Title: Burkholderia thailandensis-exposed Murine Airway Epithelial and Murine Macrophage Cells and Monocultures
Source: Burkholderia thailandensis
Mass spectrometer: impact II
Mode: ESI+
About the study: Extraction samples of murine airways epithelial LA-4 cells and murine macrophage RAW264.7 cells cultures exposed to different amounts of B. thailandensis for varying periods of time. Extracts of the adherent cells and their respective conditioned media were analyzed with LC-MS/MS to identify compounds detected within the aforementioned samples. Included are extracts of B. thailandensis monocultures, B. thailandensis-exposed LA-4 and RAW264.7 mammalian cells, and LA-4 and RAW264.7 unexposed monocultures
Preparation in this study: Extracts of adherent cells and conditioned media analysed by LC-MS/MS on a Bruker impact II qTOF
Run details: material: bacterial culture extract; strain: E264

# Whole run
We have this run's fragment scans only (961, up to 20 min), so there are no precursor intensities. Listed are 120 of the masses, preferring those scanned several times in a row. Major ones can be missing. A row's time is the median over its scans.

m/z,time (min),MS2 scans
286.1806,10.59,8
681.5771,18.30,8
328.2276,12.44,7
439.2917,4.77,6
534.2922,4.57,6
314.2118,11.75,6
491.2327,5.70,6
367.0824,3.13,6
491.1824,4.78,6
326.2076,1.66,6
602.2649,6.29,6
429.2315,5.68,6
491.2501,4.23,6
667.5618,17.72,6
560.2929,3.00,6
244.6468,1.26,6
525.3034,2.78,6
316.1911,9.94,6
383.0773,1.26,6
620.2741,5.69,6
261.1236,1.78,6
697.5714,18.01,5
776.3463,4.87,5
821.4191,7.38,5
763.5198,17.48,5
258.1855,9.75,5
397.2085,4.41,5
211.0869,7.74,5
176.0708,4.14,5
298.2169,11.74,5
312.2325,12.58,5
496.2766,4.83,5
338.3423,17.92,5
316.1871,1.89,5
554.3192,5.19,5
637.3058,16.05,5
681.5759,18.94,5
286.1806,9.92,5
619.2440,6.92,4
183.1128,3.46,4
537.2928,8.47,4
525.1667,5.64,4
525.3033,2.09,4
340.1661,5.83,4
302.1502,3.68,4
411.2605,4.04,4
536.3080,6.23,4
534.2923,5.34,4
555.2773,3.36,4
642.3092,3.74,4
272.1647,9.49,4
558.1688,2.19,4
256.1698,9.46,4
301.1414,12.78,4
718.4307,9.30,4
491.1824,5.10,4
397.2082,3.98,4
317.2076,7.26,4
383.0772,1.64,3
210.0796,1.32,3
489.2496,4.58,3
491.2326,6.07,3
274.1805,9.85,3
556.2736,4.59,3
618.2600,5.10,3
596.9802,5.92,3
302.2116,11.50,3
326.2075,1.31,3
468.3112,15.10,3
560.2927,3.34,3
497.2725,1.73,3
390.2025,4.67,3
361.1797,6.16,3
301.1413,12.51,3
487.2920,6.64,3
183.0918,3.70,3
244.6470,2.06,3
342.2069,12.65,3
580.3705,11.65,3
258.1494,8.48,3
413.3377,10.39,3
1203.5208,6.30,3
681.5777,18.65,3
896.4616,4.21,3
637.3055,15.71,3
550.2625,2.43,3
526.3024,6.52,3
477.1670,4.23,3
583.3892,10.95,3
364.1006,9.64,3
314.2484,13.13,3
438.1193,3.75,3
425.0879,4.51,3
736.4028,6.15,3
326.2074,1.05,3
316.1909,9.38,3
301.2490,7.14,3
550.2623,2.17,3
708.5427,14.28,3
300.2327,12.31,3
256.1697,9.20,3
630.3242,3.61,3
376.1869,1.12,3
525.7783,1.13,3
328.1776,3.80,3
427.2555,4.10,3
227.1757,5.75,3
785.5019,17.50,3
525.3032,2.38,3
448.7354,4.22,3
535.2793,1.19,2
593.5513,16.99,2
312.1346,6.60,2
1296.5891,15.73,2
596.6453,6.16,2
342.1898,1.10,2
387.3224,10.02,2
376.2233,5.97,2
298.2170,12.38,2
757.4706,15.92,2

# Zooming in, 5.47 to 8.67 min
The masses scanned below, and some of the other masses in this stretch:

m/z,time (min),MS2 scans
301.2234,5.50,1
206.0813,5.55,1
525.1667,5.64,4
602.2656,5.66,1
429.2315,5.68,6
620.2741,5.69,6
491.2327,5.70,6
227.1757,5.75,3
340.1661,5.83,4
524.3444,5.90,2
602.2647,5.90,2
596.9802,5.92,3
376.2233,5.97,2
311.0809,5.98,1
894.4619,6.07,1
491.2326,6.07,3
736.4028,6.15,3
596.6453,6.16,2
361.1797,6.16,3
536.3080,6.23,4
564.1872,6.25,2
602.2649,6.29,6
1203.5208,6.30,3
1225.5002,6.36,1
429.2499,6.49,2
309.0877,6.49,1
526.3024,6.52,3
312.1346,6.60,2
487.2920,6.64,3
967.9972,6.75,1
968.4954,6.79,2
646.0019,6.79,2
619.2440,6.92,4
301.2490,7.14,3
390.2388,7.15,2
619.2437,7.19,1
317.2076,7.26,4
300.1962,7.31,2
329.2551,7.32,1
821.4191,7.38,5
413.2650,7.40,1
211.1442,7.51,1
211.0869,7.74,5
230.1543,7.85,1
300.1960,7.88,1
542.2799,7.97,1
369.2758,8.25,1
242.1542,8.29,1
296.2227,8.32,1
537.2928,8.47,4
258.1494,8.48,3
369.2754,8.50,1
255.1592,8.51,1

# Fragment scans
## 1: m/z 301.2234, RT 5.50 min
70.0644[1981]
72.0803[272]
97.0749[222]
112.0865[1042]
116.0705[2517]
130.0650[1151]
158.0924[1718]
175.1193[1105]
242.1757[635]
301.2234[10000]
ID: [M+H]+ of C14H28N4O3; a weak lead is 5-(diaminomethylideneamino)-2-(octanoylamino)pentanoic acid, CCCCCCCC(=O)NC(CCCNC(=N)N)C(=O)O or something close to it. The candidate was generated in silico. Likely class: Carboxylic acids and derivatives.

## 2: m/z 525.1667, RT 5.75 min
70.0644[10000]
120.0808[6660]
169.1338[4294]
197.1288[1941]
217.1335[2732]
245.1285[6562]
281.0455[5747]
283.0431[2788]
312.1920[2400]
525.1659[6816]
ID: Fragments with one fitting formula: 169.1338 C9H17N2O+, 120.0808 C8H10N+. Commonly read as 120.0808 (phenylalanine immonium), though other structures fit. Formula: undetermined. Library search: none.

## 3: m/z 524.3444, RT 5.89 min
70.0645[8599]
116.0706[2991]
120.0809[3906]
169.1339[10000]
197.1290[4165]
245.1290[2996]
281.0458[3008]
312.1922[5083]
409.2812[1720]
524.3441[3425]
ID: [M+H]+ of C26H45N5O6; a weak lead is CC(C)CC(NC(=O)C(N)C(C)C)C(=O)N1CCCC1C(=O)NC(C(=O)N1CCCC1C(=O)O)C(C)C or something close to it. Likely class: Polypeptides.

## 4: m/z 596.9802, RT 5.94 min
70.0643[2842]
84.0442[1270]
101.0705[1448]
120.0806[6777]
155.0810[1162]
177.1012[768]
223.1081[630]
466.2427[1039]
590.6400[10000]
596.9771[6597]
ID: Fragments with one fitting formula: 120.0806 C8H10N+, 101.0705 C4H9N2O+, 84.0442 C4H6NO+. Commonly read as 120.0806 (phenylalanine immonium), though other structures fit. Formula: undetermined. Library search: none.

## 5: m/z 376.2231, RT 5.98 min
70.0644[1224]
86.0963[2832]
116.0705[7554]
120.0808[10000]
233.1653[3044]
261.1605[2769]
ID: [M+H]+ of C20H29N3O4; a weak lead is Leu-Phe-Pro, CC(C)CC(N)C(=O)NC(Cc1ccccc1)C(=O)N1CCCC1C(=O)O or something close to it. Likely class: Carboxylic acids and derivatives.
Ranked candidates for C20H29N3O4 [M+H]+: Leu-Phe-Pro, CC(C)CC(N)C(=O)NC(Cc1ccccc1)C(=O)N1CCCC1C(=O)O 0.25; Ile-Phe-Pro, CCC(C)C(N)C(=O)NC(Cc1ccccc1)C(=O)N1CCCC1C(=O)O 0.09; Phe-Leu-Pro, CC(C)CC(NC(=O)C(N)Cc1ccccc1)C(=O)N1CCCC1C(=O)O 0.04; Phe-Ile-Pro, CCC(C)C(NC(=O)C(N)Cc1ccccc1)C(=O)N1CCCC1C(=O)O 0.04; none of these 0.58

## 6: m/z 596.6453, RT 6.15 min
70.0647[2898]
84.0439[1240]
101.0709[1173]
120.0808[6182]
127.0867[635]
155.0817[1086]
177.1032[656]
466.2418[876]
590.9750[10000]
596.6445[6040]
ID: Fragments with one fitting formula: 155.0817 C7H11N2O2+, 120.0808 C8H10N+, 101.0709 C4H9N2O+, 84.0439 C4H6NO+, 70.0647 C4H8N+. Commonly read as 120.0808 (phenylalanine immonium), 70.0647 (proline immonium), though other structures fit. Formula: undetermined. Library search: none.

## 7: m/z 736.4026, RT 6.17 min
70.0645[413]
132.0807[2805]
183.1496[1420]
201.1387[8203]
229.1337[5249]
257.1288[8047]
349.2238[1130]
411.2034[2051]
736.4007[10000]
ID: Ion formula probably C38H54N7O8+.

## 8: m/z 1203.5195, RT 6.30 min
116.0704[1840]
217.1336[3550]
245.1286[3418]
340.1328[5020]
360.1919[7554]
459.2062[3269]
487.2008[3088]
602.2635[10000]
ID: Composition C58H79N10O14S2+; not identified further. Likely class: Polypeptides.

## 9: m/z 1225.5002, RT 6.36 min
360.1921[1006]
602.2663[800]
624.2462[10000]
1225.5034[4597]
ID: Ion formula probably C58H78N10NaO14S2+. Another ion of the same compound would help confirm this. Much of the strong signal is not assigned to this ion.

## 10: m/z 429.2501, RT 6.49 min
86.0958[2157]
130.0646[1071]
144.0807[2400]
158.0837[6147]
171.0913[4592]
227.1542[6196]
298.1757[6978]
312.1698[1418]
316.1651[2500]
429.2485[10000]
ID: C23H33N4O4+; most likely C23H32N4O4 as [M+H]+. No structure assigned.

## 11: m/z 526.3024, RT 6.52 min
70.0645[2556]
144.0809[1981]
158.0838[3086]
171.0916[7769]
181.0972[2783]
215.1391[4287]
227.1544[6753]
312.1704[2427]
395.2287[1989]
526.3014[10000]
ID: Ion formula probably C28H40N5O5+.
Ranked candidates for C28H39N5O5 [M+H]+: CC(C)CC1NC(C(=O)NCC(=O)N2CCCC2C(=O)NC(C(=O)O)C(C)C)Cc2c[nH]c3cccc1c23 (in silico) 0.11; none of these 0.89

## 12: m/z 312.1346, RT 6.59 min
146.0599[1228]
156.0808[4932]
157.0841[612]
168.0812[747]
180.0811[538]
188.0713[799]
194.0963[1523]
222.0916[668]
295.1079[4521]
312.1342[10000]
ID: Composition C17H18N3O3+; not identified further.

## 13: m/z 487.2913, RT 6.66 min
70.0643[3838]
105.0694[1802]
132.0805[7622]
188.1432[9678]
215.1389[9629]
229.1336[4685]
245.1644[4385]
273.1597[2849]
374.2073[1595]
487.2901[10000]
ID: C26H39N4O5+; most likely C26H38N4O5 as [M+H]+. No structure assigned.

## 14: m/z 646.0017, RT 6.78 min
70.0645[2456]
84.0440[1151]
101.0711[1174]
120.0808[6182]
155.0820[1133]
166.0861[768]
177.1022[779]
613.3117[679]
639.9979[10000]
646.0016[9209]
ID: Fragments with one fitting formula: 120.0808 C8H10N+, 101.0711 C4H9N2O+, 84.0440 C4H6NO+. Commonly read as 120.0808 (phenylalanine immonium), though other structures fit. Formula: undetermined. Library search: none.

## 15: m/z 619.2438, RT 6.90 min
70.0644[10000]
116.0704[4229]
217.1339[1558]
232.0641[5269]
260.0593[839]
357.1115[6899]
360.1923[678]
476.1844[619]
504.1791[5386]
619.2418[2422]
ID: C29H39N4O9S+; most likely C29H38N4O9S as [M+H]+. No structure assigned. Likely class: Carboxylic acids and derivatives.

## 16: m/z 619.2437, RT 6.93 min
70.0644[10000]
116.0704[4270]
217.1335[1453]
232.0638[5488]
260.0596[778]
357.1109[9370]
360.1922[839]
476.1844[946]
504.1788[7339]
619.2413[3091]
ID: C29H39N4O9S+; most likely C29H38N4O9S as [M+H]+. No structure assigned. Likely class: Carboxylic acids and derivatives.

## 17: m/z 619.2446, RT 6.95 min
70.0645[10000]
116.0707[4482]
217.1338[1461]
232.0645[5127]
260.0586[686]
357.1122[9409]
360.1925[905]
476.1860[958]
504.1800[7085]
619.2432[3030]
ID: C29H39N4O9S+; most likely C29H38N4O9S as [M+H]+. No structure assigned. Likely class: Carboxylic acids and derivatives.

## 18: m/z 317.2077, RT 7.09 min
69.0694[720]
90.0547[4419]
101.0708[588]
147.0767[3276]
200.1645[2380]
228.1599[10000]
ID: C15H29N2O5+; most likely C15H28N2O5 as [M+H]+. No structure assigned. Likely class: Carboxylic acids and derivatives.
Ranked candidates for C15H28N2O5 [M+H]+: CCCCCCCC(O)CC(=O)NCC(=O)NC(C)C(=O)O (in silico) 0.21; none of these 0.79

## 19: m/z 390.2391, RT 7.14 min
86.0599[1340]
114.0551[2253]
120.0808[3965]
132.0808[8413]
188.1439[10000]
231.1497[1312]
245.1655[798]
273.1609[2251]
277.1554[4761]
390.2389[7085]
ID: Fragments with one fitting formula: 132.0808 C9H10N+, 120.0808 C8H10N+, 114.0551 C5H8NO2+, 86.0599 C4H8NO+. Commonly read as 120.0808 (phenylalanine immonium), though other structures fit. Formula candidates: C21H32N3O4+ 0.86. The first would be C21H31N3O4 as [M+H]+. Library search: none.

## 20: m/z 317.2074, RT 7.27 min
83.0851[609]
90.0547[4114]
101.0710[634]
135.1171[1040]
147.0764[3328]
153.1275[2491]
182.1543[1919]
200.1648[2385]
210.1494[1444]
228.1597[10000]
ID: C15H29N2O5+; most likely C15H28N2O5 as [M+H]+. No structure assigned. Likely class: Carboxylic acids and derivatives.
Ranked candidates for C15H28N2O5 [M+H]+: CCCCCCCC(O)CC(=O)NCC(=O)NC(C)C(=O)O (in silico) 0.21; none of these 0.79

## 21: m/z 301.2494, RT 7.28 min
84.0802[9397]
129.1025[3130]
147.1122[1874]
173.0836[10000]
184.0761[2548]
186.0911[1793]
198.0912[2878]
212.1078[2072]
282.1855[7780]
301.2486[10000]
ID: Ion formula probably C16H33N2O3+.

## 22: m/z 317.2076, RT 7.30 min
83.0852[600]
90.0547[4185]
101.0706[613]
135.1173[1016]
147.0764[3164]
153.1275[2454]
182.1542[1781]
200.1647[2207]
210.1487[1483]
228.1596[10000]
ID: C15H29N2O5+; most likely C15H28N2O5 as [M+H]+. No structure assigned. Likely class: Carboxylic acids and derivatives.
Ranked candidates for C15H28N2O5 [M+H]+: CCCCCCCC(O)CC(=O)NCC(=O)NC(C)C(=O)O (in silico) 0.21; none of these 0.79

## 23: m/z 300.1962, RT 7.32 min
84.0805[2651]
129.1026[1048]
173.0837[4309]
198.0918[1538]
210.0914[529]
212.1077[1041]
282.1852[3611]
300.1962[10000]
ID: C19H26NO2+; most likely C19H25NO2 as [M+H]+. No structure assigned. Likely class: Quinolines and derivatives.
Ranked candidates for C19H25NO2 [M+H]+: 1-hydroxy-3-methyl-2-[(E)-non-2-enyl]quinolin-4-one, CCCCCCC=CCc1c(C)c(=O)c2ccccc2n1O 0.29; 2-[(E)-1-hydroxynon-2-enyl]-3-methyl-1H-quinolin-4-one, CCCCCCC=CC(O)c1[nH]c2ccccc2c(=O)c1C 0.08; none of these 0.63

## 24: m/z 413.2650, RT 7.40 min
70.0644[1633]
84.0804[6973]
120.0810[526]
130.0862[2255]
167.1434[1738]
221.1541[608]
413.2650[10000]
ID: Ion formula probably C21H37N2O6+.

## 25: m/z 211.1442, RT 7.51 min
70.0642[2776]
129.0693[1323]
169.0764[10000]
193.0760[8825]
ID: Ion formula probably C11H19N2O2+.

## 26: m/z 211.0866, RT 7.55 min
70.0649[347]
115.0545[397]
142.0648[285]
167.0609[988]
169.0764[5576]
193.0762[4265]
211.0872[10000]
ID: [M+H]+ of C13H10N2O: 1-acetyl beta carboline, CC(=O)c1nccc2c1[nH]c1ccccc12. Likely class: Harmala alkaloids.
Ranked candidates for C13H10N2O [M+H]+: 1-acetyl beta carboline, CC(=O)c1nccc2c1[nH]c1ccccc12 0.92; none of these 0.08

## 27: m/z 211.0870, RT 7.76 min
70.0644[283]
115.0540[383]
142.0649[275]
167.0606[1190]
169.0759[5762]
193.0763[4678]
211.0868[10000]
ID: [M+H]+ of C13H10N2O: 1-acetyl beta carboline, CC(=O)c1nccc2c1[nH]c1ccccc12. Likely class: Harmala alkaloids.
Ranked candidates for C13H10N2O [M+H]+: 1-acetyl beta carboline, CC(=O)c1nccc2c1[nH]c1ccccc12 0.92; none of these 0.08

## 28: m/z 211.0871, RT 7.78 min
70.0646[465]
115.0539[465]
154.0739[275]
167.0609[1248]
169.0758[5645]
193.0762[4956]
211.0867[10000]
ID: [M+H]+ of C13H10N2O: 1-acetyl beta carboline, CC(=O)c1nccc2c1[nH]c1ccccc12. Likely class: Harmala alkaloids.
Ranked candidates for C13H10N2O [M+H]+: 1-acetyl beta carboline, CC(=O)c1nccc2c1[nH]c1ccccc12 0.92; none of these 0.08

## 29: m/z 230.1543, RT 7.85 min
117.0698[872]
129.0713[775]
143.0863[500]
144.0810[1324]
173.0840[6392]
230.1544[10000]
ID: C15H20NO+; most likely C15H19NO as [M+H]+. No structure assigned. Likely class: Quinolines and derivatives.
Ranked candidates for C15H19NO [M+H]+: 3-Methyl-2-pentyl-1H-quinolin-4-one, CCCCCc1[nH]c2ccccc2c(=O)c1C 0.11; none of these 0.89

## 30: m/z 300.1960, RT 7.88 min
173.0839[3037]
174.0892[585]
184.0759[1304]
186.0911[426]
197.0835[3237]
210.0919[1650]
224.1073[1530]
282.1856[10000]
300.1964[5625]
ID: C19H26NO2+; most likely C19H25NO2 as [M+H]+. No structure assigned. Likely class: Quinolines and derivatives.
Ranked candidates for C19H25NO2 [M+H]+: 2-[(E)-1-hydroxynon-2-enyl]-3-methyl-1H-quinolin-4-one, CCCCCCC=CC(O)c1[nH]c2ccccc2c(=O)c1C 0.06; CCCCCC(O)C=CCc1[nH]c2ccccc2c(=O)c1C (in silico) 0.06; none of these 0.88

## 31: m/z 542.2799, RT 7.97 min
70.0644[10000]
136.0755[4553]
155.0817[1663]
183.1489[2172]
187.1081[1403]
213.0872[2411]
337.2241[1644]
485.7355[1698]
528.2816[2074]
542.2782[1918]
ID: Fragments with one fitting formula: 155.0817 C7H11N2O2+, 136.0755 C8H10NO+. Commonly read as 136.0755 (tyrosine immonium), though other structures fit. Formula: undetermined. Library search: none.

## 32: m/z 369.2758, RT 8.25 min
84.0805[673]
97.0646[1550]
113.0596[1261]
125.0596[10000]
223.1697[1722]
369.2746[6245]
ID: C20H37N2O4+; most likely C20H36N2O4 as [M+H]+. No structure assigned.

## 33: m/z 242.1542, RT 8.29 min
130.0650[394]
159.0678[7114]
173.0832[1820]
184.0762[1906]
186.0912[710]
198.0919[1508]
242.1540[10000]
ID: C16H19NO, [M+H]+: 2-(hept-2-en-1-yl)quinolin-4(1H)-one or an isomer (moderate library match). CCCCC=CCc1cc(=O)c2ccccc2[nH]1. Belongs to Quinolines and derivatives.

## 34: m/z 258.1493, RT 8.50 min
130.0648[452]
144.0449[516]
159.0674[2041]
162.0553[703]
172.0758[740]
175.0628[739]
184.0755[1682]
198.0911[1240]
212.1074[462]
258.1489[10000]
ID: Ion C16H20NO2+; neutral C16H19NO2, RDBE 8; structure open.

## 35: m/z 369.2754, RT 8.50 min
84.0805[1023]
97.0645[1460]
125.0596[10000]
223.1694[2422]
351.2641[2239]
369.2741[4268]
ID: C20H37N2O4+; most likely C20H36N2O4 as [M+H]+. No structure assigned.

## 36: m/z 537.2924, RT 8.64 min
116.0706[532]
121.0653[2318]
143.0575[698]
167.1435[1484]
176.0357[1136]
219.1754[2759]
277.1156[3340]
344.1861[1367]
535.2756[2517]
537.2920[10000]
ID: Fragments with one fitting formula: 116.0706 C5H10NO2+. Formula: undetermined. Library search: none.

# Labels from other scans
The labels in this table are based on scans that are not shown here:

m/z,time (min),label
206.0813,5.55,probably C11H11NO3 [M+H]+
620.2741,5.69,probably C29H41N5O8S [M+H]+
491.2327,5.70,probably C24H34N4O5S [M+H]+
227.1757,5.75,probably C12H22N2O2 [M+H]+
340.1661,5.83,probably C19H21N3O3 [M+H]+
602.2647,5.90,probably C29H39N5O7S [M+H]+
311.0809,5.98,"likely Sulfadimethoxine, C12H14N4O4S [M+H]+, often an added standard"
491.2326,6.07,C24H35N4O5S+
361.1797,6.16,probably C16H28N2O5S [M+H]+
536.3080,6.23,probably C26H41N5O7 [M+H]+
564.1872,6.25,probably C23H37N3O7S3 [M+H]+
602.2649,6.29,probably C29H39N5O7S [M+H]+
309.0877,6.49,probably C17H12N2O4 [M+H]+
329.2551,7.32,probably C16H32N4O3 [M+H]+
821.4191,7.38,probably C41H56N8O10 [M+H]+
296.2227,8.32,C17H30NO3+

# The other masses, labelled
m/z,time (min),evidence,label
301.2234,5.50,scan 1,"tentatively 5-(diaminomethylideneamino)-2-(octanoylamino)pentanoic acid or an isomer, C14H28N4O3 [M+H]+"
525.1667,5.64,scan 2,no label
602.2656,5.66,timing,probably [M+H-H2O]+ of the molecule that gives 620.2741 (C29H41N5O8S)
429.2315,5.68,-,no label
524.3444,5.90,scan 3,"tentatively CC(C)CC(NC(=O)C(N)C(C)C)C(=O)N1CCCC1C(=O)NC(C(=O)N1CCCC1C(=O)O)C(C)C or an isomer, C26H45N5O6 [M+H]+"
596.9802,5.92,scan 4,no label
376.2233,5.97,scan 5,"tentatively Leu-Phe-Pro or an isomer, C20H29N3O4 [M+H]+"
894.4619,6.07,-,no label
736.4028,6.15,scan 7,tentatively C38H54N7O8+
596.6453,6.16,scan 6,no label
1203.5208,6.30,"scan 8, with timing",probably [2M+H]+ of the molecule that gives 602.2649 (C29H39N5O7S)
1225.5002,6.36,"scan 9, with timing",probably [2M+Na]+ of the molecule that gives 602.2649 (C29H39N5O7S)
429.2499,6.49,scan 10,probably C23H32N4O4 [M+H]+
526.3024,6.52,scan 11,tentatively C28H40N5O5+
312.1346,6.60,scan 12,C17H18N3O3+
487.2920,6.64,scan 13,probably C26H38N4O5 [M+H]+
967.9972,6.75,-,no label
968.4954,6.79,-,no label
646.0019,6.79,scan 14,no label
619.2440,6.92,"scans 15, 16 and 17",probably C29H38N4O9S [M+H]+
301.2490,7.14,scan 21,tentatively C16H33N2O3+
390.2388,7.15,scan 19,no label
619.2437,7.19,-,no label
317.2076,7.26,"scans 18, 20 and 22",probably C15H28N2O5 [M+H]+
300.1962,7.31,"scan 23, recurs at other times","probably C19H25NO2 [M+H]+ (perhaps background, or a peak's tail)"
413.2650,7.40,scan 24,tentatively C21H37N2O6+
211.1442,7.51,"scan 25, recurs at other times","tentatively C11H19N2O2+ (perhaps background, or a peak's tail)"
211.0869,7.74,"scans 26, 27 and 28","1-acetyl beta carboline, C13H10N2O [M+H]+"
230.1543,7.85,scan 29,probably C15H19NO [M+H]+
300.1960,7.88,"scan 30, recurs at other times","probably C19H25NO2 [M+H]+ (perhaps background, or a peak's tail)"
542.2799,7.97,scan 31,no label
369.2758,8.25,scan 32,probably C20H36N2O4 [M+H]+
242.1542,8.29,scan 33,"tentatively 2-(hept-2-en-1-yl)quinolin-4(1H)-one or an isomer, C16H19NO [M+H]+"
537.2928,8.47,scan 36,no label
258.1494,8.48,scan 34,C16H20NO2+
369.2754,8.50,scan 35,probably C20H36N2O4 [M+H]+
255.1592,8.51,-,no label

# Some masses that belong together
- At 5.69 min, 2 masses probably come from one molecule, C29H41N5O8S: 620.2741 [M+H]+ and 602.2656 [M+H-H2O]+.
- At 6.29 min, 3 masses probably come from one molecule, C29H39N5O7S: 602.2649 [M+H]+, 1203.5208 [2M+H]+ and 1225.5002 [2M+Na]+.